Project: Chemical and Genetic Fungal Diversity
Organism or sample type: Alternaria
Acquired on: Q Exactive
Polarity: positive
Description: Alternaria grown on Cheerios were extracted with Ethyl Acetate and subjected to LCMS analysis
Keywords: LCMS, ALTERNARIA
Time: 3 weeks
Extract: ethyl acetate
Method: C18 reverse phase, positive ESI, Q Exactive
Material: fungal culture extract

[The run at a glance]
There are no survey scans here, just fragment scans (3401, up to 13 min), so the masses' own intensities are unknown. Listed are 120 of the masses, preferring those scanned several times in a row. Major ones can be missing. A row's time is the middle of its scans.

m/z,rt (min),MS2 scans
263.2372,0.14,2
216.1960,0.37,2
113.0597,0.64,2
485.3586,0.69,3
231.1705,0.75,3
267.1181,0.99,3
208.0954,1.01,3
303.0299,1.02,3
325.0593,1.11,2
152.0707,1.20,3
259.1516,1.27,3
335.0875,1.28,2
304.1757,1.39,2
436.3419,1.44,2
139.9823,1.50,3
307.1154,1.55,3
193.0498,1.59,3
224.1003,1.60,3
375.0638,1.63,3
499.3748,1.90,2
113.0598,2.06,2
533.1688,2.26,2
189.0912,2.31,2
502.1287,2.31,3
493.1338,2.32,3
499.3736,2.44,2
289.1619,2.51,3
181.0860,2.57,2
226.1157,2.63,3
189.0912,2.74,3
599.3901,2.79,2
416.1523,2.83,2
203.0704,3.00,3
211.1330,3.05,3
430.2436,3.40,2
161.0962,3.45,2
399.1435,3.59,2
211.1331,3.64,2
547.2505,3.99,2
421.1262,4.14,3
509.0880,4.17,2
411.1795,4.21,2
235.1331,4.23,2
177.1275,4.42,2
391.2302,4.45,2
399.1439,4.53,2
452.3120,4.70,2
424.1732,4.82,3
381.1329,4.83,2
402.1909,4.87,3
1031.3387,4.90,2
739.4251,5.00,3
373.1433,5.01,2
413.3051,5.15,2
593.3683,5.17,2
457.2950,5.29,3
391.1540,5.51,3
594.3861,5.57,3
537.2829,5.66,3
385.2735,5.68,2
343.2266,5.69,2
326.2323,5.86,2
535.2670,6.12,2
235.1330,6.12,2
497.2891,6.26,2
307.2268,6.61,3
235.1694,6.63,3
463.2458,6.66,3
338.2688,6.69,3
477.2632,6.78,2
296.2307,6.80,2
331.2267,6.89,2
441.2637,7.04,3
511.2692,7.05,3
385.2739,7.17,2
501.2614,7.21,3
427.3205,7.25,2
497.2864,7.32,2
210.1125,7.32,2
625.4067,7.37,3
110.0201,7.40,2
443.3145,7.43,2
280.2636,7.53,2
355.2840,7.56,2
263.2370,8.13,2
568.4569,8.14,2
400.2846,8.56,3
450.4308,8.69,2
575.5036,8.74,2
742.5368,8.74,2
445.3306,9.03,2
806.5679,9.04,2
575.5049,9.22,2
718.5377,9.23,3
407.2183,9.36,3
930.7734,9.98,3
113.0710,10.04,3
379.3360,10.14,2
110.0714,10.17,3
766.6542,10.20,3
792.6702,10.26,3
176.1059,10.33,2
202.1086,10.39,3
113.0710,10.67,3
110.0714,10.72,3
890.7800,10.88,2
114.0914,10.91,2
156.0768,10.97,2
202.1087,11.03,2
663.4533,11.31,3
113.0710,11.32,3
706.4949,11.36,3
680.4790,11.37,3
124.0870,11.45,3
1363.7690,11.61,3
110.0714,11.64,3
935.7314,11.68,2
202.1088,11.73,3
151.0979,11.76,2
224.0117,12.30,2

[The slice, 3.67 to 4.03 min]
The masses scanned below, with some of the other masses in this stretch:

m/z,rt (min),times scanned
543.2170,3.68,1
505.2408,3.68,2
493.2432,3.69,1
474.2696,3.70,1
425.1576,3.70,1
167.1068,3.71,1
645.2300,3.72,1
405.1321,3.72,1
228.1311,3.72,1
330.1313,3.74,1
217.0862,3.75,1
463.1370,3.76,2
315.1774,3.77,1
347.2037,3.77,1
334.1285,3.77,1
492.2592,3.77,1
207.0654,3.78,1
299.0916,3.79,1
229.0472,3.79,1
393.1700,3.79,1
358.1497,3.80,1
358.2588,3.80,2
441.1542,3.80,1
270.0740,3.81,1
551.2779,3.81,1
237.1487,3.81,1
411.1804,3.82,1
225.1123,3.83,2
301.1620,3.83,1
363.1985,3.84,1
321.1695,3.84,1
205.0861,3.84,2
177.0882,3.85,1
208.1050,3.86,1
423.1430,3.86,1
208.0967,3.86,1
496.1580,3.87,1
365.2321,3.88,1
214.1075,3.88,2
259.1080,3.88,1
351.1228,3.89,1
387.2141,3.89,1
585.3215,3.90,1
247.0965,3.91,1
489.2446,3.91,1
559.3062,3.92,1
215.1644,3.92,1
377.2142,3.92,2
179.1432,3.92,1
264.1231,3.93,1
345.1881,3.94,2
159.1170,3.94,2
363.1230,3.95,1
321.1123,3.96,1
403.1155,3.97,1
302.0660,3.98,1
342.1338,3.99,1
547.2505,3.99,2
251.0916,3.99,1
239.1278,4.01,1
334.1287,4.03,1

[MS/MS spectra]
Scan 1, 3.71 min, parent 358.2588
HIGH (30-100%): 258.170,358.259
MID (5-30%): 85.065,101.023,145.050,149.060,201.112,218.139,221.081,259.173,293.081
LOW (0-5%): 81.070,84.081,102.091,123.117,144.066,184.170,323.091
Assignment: Ion C19H36NO5+, likely [M+H]+ of C19H35NO5; structure open. Estimated probability 0.97.
Structure candidates for C19H35NO5 [M+H]+, most likely first: CCCCOC(=O)CCC(=O)OCCN1C(C)(C)CC(O)CC1(C)C (in silico) (0.20); CC(C)COC(=O)CCC(=O)OCCN1C(C)(C)CC(O)CC1(C)C (in silico) (0.03); other (0.77)
Peaks: 84.081: C5H10N+; 85.065: C5H9O+; 101.023: C4H5O3+; 102.091: C5H12NO+; 123.117: C9H15+; 145.050: C6H9O4+; 149.060: C9H9O2+; 184.170: C11H22NO+ loss of C8H14O4; 201.112: C10H17O4+ loss of C9H19NO; 218.139: C10H20NO4+ loss of C9H16O; 258.170: C13H24NO4+ loss of C6H12O; 358.259: precursor

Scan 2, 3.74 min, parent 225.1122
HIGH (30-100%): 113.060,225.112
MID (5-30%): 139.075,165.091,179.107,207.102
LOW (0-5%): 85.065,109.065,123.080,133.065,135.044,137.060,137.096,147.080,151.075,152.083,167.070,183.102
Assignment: Ion formula C12H17O4+; adduct and structure open. Estimated probability 1.00.
Peaks: 85.065: C5H9O+ loss of C7H8O3; 109.065: C7H9O+ loss of C5H8O3; 113.060: C6H9O2+ loss of C6H8O2; 123.080: C8H11O+ loss of C4H6O3; 133.065: C9H9O+ loss of C3H8O3; 135.044: C8H7O2+ loss of C4H10O2; 137.060: C8H9O2+ loss of C4H8O2; 137.096: C9H13O+ loss of C3H4O3; 139.075: C8H11O2+ loss of C4H6O2; 147.080: C10H11O+ loss of C2H6O3; 151.075: C9H11O2+ loss of C3H6O2; 165.091: C10H13O2+ loss of C2H4O2; 167.070: C9H11O3+ loss of C3H6O; 179.107: C11H15O2+ loss of CH2O2; 183.102: C10H15O3+ loss of C2H2O; 207.102: C12H15O3+ loss of H2O; 225.112: precursor

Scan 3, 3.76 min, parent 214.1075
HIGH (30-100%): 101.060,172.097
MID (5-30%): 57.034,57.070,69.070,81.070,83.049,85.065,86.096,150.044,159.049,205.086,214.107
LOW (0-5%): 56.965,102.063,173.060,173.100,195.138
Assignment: Ion formula C10H16NO4+; adduct and structure open. Estimated probability 0.97.
Peaks: 57.034: C3H5O+ loss of C7H11NO3; 57.070: C4H9+ loss of C6H7NO4; 69.070: C5H9+ loss of C5H7NO4; 81.070: C6H9+ loss of C4H7NO4; 83.049: C5H7O+ loss of C5H9NO3; 85.065: C5H9O+ loss of C5H7NO3; 86.096: C5H12N+ loss of C5H4O4; 101.060: C5H9O2+ loss of C5H7NO2; 172.097: C8H14NO3+ loss of C2H2O; 214.107: precursor

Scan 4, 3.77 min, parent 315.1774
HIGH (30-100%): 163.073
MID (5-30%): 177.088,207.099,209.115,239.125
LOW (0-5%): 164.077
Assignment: Ion formula C12H23N6O4+; adduct and structure open. Another ion of the same compound would help confirm this. Estimated probability 0.95.
Peaks: 163.073: C6H7N6+; 209.115: C8H13N6O+ loss of C4H10O3; 239.125: C9H15N6O2+ loss of C3H8O2

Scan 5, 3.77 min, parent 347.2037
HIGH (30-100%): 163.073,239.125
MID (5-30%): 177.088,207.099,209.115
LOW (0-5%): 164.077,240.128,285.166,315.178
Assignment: Tentatively COCNc1nc(N(COC)COC)nc(N(COC)COC)n1 (C13H26N6O5, [M+H]+). Estimated probability 0.69.
Structure candidates for C13H26N6O5 [M+H]+, most likely first: COCNc1nc(N(COC)COC)nc(N(COC)COC)n1 (0.69); other (0.31)
Peaks: 163.073: C6H7N6+; 177.088: C7H9N6+

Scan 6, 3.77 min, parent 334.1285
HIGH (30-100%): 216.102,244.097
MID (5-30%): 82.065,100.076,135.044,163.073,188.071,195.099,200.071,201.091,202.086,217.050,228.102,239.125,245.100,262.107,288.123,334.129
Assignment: Ion formula C17H20NO6+; adduct and structure open. Estimated probability 1.00.
Peaks: 82.065: C5H8N+; 100.076: C5H10NO+; 135.044: C8H7O2+ loss of C9H13NO4; 188.071: C11H10NO2+ loss of C6H10O4; 200.071: C12H10NO2+ loss of C5H10O4; 201.091: C13H13O2+ loss of C4H7NO4; 202.086: C12H12NO2+ loss of C5H8O4; 216.102: C13H14NO2+ loss of C4H6O4; 217.050: C12H9O4+ loss of C5H11NO2; 228.102: C14H14NO2+ loss of C3H6O4; 244.097: C14H14NO3+ loss of C3H6O3; 262.107: C14H16NO4+ loss of C3H4O2; 288.123: C16H18NO4+ loss of CH2O2; 334.129: precursor

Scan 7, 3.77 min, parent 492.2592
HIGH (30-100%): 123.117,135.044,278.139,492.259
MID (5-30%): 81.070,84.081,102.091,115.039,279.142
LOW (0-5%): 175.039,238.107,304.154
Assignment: Ion formula probably C26H38NO8+. Another ion of the same compound would help confirm this. Estimated probability 0.72.
Peaks: 81.070: C6H9+; 115.039: C5H7O3+; 123.117: C9H15+; 135.044: C8H7O2+; 175.039: C10H7O3+; 278.139: C15H20NO4+; 492.259: precursor

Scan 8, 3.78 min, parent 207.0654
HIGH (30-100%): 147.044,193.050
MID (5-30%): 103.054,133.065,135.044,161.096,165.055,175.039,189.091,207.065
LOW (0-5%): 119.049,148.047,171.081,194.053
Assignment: Ion formula C11H11O4+; adduct and structure open. Estimated probability 1.00.
Peaks: 103.054: C8H7+ loss of C3H4O4; 119.049: C8H7O+ loss of C3H4O3; 133.065: C9H9O+ loss of C2H2O3; 135.044: C8H7O2+ loss of C3H4O2; 147.044: C9H7O2+ loss of C2H4O2; 165.055: C9H9O3+ loss of C2H2O; 175.039: C10H7O3+ loss of CH4O; 193.050: C10H9O4+ loss of CH2; 207.065: precursor

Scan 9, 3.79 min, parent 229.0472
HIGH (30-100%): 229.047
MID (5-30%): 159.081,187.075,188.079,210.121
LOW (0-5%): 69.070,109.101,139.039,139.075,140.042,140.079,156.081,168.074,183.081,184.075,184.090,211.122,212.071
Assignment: Ion formula probably C11H10NaO4+. Another ion of the same compound would help confirm this.

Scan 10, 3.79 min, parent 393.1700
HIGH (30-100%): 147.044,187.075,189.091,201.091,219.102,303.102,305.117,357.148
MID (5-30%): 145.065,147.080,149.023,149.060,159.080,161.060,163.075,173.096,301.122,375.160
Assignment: Ion formula probably C24H25O5+. Estimated probability 0.78.
Peaks: 145.065: C10H9O+; 147.044: C9H7O2+; 147.080: C10H11O+; 149.023: C8H5O3+; 149.060: C9H9O2+; 159.080: C11H11O+; 161.060: C10H9O2+; 163.075: C10H11O2+; 173.096: C12H13O+; 187.075: C12H11O2+; 189.091: C12H13O2+; 201.091: C13H13O2+ loss of C11H12O3; 219.102: C13H15O3+ loss of C11H10O2; 301.122: C21H17O2+ loss of C3H8O3; 303.102: C20H15O3+ loss of C4H10O2; 305.117: C20H17O3+ loss of C4H8O2; 357.148: C24H21O3+ loss of 2 H2O; 375.160: C24H23O4+ loss of H2O

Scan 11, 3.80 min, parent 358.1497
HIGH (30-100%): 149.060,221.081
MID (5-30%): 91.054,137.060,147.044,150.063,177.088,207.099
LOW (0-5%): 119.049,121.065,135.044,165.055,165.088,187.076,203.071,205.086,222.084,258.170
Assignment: Ion formula probably C16H24NO8+. Estimated probability 0.83.
Peaks: 91.054: C7H7+; 119.049: C8H7O+; 137.060: C8H9O2+; 147.044: C9H7O2+; 149.060: C9H9O2+; 165.055: C9H9O3+ loss of C7H15NO5; 221.081: C12H13O4+ loss of C4H11NO4

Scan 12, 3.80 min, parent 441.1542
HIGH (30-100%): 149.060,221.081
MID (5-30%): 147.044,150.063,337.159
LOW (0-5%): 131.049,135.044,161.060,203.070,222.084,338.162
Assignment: Ion formula probably C24H25O8+. Another ion of the same compound would help confirm this. Estimated probability 0.57.
Peaks: 135.044: C8H7O2+; 147.044: C9H7O2+; 149.060: C9H9O2+; 221.081: C12H13O4+

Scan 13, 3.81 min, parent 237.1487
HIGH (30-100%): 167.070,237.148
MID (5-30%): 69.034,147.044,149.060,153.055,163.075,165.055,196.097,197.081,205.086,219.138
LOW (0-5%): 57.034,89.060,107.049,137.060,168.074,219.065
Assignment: Ion C14H21O3+, likely [M+H]+ of C14H20O3; structure open. Estimated probability 0.95.
Peaks: 69.034: C4H5O+ loss of C10H16O2; 149.060: C9H9O2+ loss of C5H12O; 153.055: C8H9O3+ loss of C6H12; 163.075: C10H11O2+ loss of C4H10O; 165.055: C9H9O3+ loss of C5H12; 167.070: C9H11O3+ loss of C5H10; 219.138: C14H19O2+ loss of H2O; 237.148: precursor

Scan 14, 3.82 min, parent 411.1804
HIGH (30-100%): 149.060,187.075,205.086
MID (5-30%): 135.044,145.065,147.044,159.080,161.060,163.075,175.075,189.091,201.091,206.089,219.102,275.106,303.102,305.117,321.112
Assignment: Ion formula probably C24H27O6+. Estimated probability 0.81.
Structure candidates for C24H26O6 [M+H]+, most likely first: COc1cc(C=CC(C)=O)ccc1OCCOc1ccc(C=CC(C)=O)cc1OC (0.15); other (0.85)
Peaks: 135.044: C8H7O2+; 145.065: C10H9O+; 147.044: C9H7O2+; 149.060: C9H9O2+; 159.080: C11H11O+; 161.060: C10H9O2+; 163.075: C10H11O2+; 175.075: C11H11O2+; 187.075: C12H11O2+; 189.091: C12H13O2+; 201.091: C13H13O2+; 205.086: C12H13O3+; 219.102: C13H15O3+ loss of C11H12O3; 275.106: C19H15O2+ loss of C5H12O4; 305.117: C20H17O3+ loss of C4H10O3; 321.112: C20H17O4+ loss of C4H10O2

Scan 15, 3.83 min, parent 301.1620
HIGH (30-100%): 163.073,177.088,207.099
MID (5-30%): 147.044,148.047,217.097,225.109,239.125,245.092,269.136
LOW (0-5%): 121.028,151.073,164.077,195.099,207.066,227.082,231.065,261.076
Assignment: Ion C11H21N6O4+, likely [M+H]+ of C11H20N6O4; structure open. A better scan would help confirm this. Estimated probability 0.87.
Structure candidates, most likely first: COCNc1nc(N(CO)COC)nc(N(CO)COC)n1 as [M+H-H2O]+ (0.15); COCNc1nc(NC(C)=O)nc(N(COC)COC)n1 as [M+H]+ (0.06); COCN(CO)c1nc(NCO)nc(N(COC)COC)n1 as [M+H-H2O]+ (0.05); COCNc1nc(N(C)COC)nc(N(C=O)COC)n1 as [M+H]+ (0.03); other (0.71)
Peaks: 121.028: C7H5O2+ loss of C4H16N6O2; 163.073: C6H7N6+; 195.099: C7H11N6O+ loss of C4H10O3; 207.099: C8H11N6O+; 225.109: C8H13N6O2+ loss of C3H8O2; 239.125: C9H15N6O2+ loss of C2H6O2; 269.136: C10H17N6O3+ loss of CH4O

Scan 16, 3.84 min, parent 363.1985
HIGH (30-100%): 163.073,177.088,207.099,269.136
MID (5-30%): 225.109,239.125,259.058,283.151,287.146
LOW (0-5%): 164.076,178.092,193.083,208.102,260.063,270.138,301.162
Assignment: Ion C13H27N6O6+, likely [M+H]+ of C13H26N6O6; structure open. Estimated probability 0.94.
Structure candidates for C13H26N6O6 [M+H]+, most likely first: COCN(CO)c1nc(N(CO)COC)nc(N(COC)COC)n1 (0.46); COCN(COC)c1nc(N(CO)CO)nc(N(COC)COC)n1 (0.23); other (0.31)
Peaks: 163.073: C6H7N6+; 177.088: C7H9N6+; 269.136: C10H17N6O3+; 283.151: C11H19N6O3+; 287.146: C10H19N6O4+ loss of C3H8O2; 301.162: C11H21N6O4+ loss of C2H6O2

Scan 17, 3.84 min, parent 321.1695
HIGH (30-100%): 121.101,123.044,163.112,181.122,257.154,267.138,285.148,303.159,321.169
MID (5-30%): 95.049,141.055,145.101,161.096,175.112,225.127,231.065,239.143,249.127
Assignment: Ion C18H25O5+, likely [M+H]+ of C18H24O5; structure open. Estimated probability 0.97.
Structure candidates for C18H24O5 [M+H]+, most likely first: CC12CCC3C(CCC4(O)C(O)C(=O)C=CC34O)C1CCC2=O (0.04); Tricycloalternarene L, CC(CCC(=O)O)C1=CCC2(C)OC3=C(CC12)C(=O)CCC3O (0.03); Tricycloalternarene a, CC(CCC(=O)O)C1=CCC2(C)OC3=C(CC12)C(=O)C(O)CC3 (0.03); other (0.90)
Peaks: 95.049: C6H7O+; 121.101: C9H13+; 123.044: C7H7O2+ loss of C11H18O3; 141.055: C7H9O3+ loss of C11H16O2; 145.101: C11H13+ loss of C7H12O5; 161.096: C11H13O+ loss of C7H12O4; 163.112: C11H15O+ loss of C7H10O4; 175.112: C12H15O+ loss of C6H10O4; 181.122: C11H17O2+ loss of C7H8O3; 225.127: C16H17O+; 239.143: C17H19O+; 249.127: C18H17O+; 257.154: C17H21O2+ loss of CH2O2 + H2O; 267.138: C18H19O2+ loss of 3 H2O; 285.148: C18H21O3+ loss of 2 H2O; 303.159: C18H23O4+ loss of H2O; 321.169: precursor

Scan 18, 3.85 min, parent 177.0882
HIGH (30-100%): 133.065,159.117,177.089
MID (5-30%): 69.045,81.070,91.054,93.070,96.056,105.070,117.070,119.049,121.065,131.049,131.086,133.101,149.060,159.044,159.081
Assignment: Ion formula probably C7H9N6+. A better scan would help confirm this.

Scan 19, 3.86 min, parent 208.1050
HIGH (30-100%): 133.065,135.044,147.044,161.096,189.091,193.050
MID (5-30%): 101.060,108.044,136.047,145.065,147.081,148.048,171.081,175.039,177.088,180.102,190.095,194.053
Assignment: By mass alone: 101.060 C5H9O2+.

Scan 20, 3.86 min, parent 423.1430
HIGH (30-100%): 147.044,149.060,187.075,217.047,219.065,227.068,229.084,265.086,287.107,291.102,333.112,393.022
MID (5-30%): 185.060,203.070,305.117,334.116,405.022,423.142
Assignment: Reads as metal adduct ion. Estimated probability 0.55.

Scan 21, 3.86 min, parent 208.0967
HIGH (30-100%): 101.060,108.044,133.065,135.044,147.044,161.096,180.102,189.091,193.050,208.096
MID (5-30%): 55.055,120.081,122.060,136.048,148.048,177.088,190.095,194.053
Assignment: Ion formula C11H14NO3+; adduct and structure open. Estimated probability 0.98.
Peaks: 55.055: C4H7+ loss of C7H7NO3; 101.060: C5H9O2+ loss of C6H5NO; 108.044: C6H6NO+ loss of C5H8O2; 120.081: C8H10N+ loss of C3H4O3; 122.060: C7H8NO+ loss of C4H6O2; 133.065: C9H9O+ loss of C2H5NO2; 135.044: C8H7O2+ loss of C3H7NO; 147.044: C9H7O2+ loss of C2H7NO; 180.102: C10H14NO2+ loss of CO; 208.096: precursor

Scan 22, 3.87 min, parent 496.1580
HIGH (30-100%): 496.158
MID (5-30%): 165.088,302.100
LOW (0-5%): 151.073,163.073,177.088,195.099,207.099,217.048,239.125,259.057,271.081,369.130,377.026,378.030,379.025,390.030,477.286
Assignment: Ion formula probably C24H27NNaO9+. Estimated probability 0.83.
Peaks: 151.073: C7H12NaO2+; 163.073: C8H12NaO2+; 165.088: C8H14NaO2+; 177.088: C9H14NaO2+; 195.099: C9H16NaO3+; 207.099: C10H16NaO3+; 217.048: C10H10NaO4+; 239.125: C11H20NaO4+; 259.057: C12H12NaO5+; 271.081: C12H15O7+; 302.100: C14H17NNaO5+ loss of C10H10O4; 369.130: C19H22NaO6+ loss of C5H5NO3; 496.158: precursor

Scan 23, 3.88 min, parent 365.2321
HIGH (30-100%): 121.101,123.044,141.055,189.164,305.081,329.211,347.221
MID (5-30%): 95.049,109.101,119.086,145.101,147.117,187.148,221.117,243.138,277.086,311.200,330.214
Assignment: Ion C21H33O5+, likely [M+H]+ of C21H32O5; structure open. Estimated probability 0.92.
Peaks: 95.049: C6H7O+; 109.101: C8H13+; 119.086: C9H11+; 121.101: C9H13+; 123.044: C7H7O2+; 141.055: C7H9O3+; 145.101: C11H13+; 147.117: C11H15+; 187.148: C14H19+ loss of C7H14O5; 189.164: C14H21+ loss of C7H12O5; 221.117: C13H17O3+ loss of C8H16O2; 311.200: C21H27O2+ loss of 3 H2O; 329.211: C21H29O3+ loss of 2 H2O; 347.221: C21H31O4+ loss of H2O

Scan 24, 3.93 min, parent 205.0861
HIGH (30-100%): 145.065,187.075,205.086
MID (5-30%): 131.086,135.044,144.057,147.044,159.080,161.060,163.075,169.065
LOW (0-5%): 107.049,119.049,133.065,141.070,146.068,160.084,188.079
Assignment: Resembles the [M+H-H2O]+ spectrum of 8-hydroxy-3-(4-oxopentyl)-3,4-dihydroisochromen-1-one (CC(=O)CCCC1Cc2cccc(O)c2C(=O)O1, m/z 231.1016); the precursor differs by -C2H2. (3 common, 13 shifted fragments) Ion formula C12H13O3+. The link is tentative.
Peaks: 107.049: C7H7O+ loss of C5H6O2; 119.049: C8H7O+ loss of C4H6O2; 131.086: C10H11+ loss of C2H2O3; 133.065: C9H9O+ loss of C3H4O2; 135.044: C8H7O2+ loss of C4H6O; 141.070: C11H9+ loss of CH2O2 + H2O; 144.057: C10H8O+•; 145.065: C10H9O+ loss of C2H4O2; 147.044: C9H7O2+ loss of C3H6O; 159.080: C11H11O+ loss of CH2O2; 161.060: C10H9O2+ loss of C2H4O; 163.075: C10H11O2+ loss of C2H2O; 169.065: C12H9O+ loss of 2 H2O; 187.075: C12H11O2+ loss of H2O; 205.086: precursor

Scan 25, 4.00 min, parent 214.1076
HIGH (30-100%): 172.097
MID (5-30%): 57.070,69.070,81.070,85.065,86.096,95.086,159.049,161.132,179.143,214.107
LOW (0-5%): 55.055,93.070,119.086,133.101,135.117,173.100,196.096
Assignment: Ion C10H16NO4+, likely [M+H]+ of C10H15NO4; structure open. Estimated probability 0.96.
Peaks: 57.070: C4H9+ loss of C6H7NO4; 69.070: C5H9+ loss of C5H7NO4; 81.070: C6H9+ loss of C4H7NO4; 85.065: C5H9O+ loss of C5H7NO3; 86.096: C5H12N+ loss of C5H4O4; 95.086: C7H11+ loss of C3H5NO4; 172.097: C8H14NO3+ loss of C2H2O; 214.107: precursor

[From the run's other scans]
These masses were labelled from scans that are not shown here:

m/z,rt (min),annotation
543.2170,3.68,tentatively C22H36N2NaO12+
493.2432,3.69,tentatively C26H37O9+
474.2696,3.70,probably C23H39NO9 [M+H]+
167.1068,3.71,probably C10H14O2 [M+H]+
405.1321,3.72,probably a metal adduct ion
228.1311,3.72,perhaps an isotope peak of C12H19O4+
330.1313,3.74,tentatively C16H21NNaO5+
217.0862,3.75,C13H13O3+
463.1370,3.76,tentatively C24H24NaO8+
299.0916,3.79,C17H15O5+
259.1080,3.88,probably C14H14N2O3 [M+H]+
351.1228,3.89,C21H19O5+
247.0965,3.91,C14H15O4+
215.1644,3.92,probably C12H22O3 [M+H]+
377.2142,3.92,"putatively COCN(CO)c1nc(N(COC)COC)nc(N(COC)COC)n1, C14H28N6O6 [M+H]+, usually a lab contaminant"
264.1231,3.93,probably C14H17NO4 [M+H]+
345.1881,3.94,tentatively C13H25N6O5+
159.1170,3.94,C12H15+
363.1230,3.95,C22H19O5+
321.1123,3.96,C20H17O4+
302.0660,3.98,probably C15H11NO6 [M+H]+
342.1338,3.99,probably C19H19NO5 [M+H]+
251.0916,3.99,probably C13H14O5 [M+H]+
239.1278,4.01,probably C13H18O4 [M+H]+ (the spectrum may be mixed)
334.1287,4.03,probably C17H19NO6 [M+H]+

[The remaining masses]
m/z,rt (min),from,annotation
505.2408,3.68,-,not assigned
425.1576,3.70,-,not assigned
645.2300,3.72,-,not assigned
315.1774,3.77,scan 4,probably C12H23N6O4+
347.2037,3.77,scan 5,"tentatively COCNc1nc(N(COC)COC)nc(N(COC)COC)n1, C13H26N6O5 [M+H]+, usually a lab contaminant"
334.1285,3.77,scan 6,C17H20NO6+
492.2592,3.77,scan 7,tentatively C26H38NO8+
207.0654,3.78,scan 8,C11H11O4+
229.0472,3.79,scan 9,tentatively C11H10NaO4+
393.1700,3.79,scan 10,tentatively C24H25O5+
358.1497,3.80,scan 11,tentatively C16H24NO8+
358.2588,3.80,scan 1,probably C19H35NO5 [M+H]+
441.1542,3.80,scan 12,tentatively C24H25O8+
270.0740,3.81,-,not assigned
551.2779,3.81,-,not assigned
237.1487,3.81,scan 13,probably C14H20O3 [M+H]+
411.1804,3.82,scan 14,tentatively C24H27O6+
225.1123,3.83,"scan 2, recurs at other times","C12H17O4+ (perhaps background, or a peak's tail)"
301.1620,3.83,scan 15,probably C11H20N6O4 [M+H]+
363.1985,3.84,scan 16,probably C13H26N6O6 [M+H]+
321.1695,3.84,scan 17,probably C18H24O5 [M+H]+
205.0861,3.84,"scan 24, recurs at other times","C12H13O3+ (perhaps background, or a peak's tail)"
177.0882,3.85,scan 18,tentatively C7H9N6+
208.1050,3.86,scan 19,not assigned
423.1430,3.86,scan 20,probably a metal adduct ion
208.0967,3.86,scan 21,C11H14NO3+
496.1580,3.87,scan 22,tentatively C24H27NNaO9+
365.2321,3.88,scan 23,probably C21H32O5 [M+H]+
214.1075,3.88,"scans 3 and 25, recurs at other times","probably C10H15NO4 [M+H]+ (perhaps background, or a peak's tail)"
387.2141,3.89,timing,probably [M+Na]+ of the molecule that gives 365.2321 (C21H32O5)
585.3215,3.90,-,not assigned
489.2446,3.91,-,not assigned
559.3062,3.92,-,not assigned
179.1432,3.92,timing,probably [M+H-2H2O]+ of the molecule that gives 215.1644 (C12H22O3)
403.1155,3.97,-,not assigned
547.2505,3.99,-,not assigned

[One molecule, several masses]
- At 3.88 min, 2 masses probably come from one molecule, C21H32O5: 365.2321 [M+H]+ and 387.2141 [M+Na]+.
- At 3.92 min, 2 masses probably come from one molecule, C12H22O3: 215.1644 [M+H]+ and 179.1432 [M+H-2H2O]+.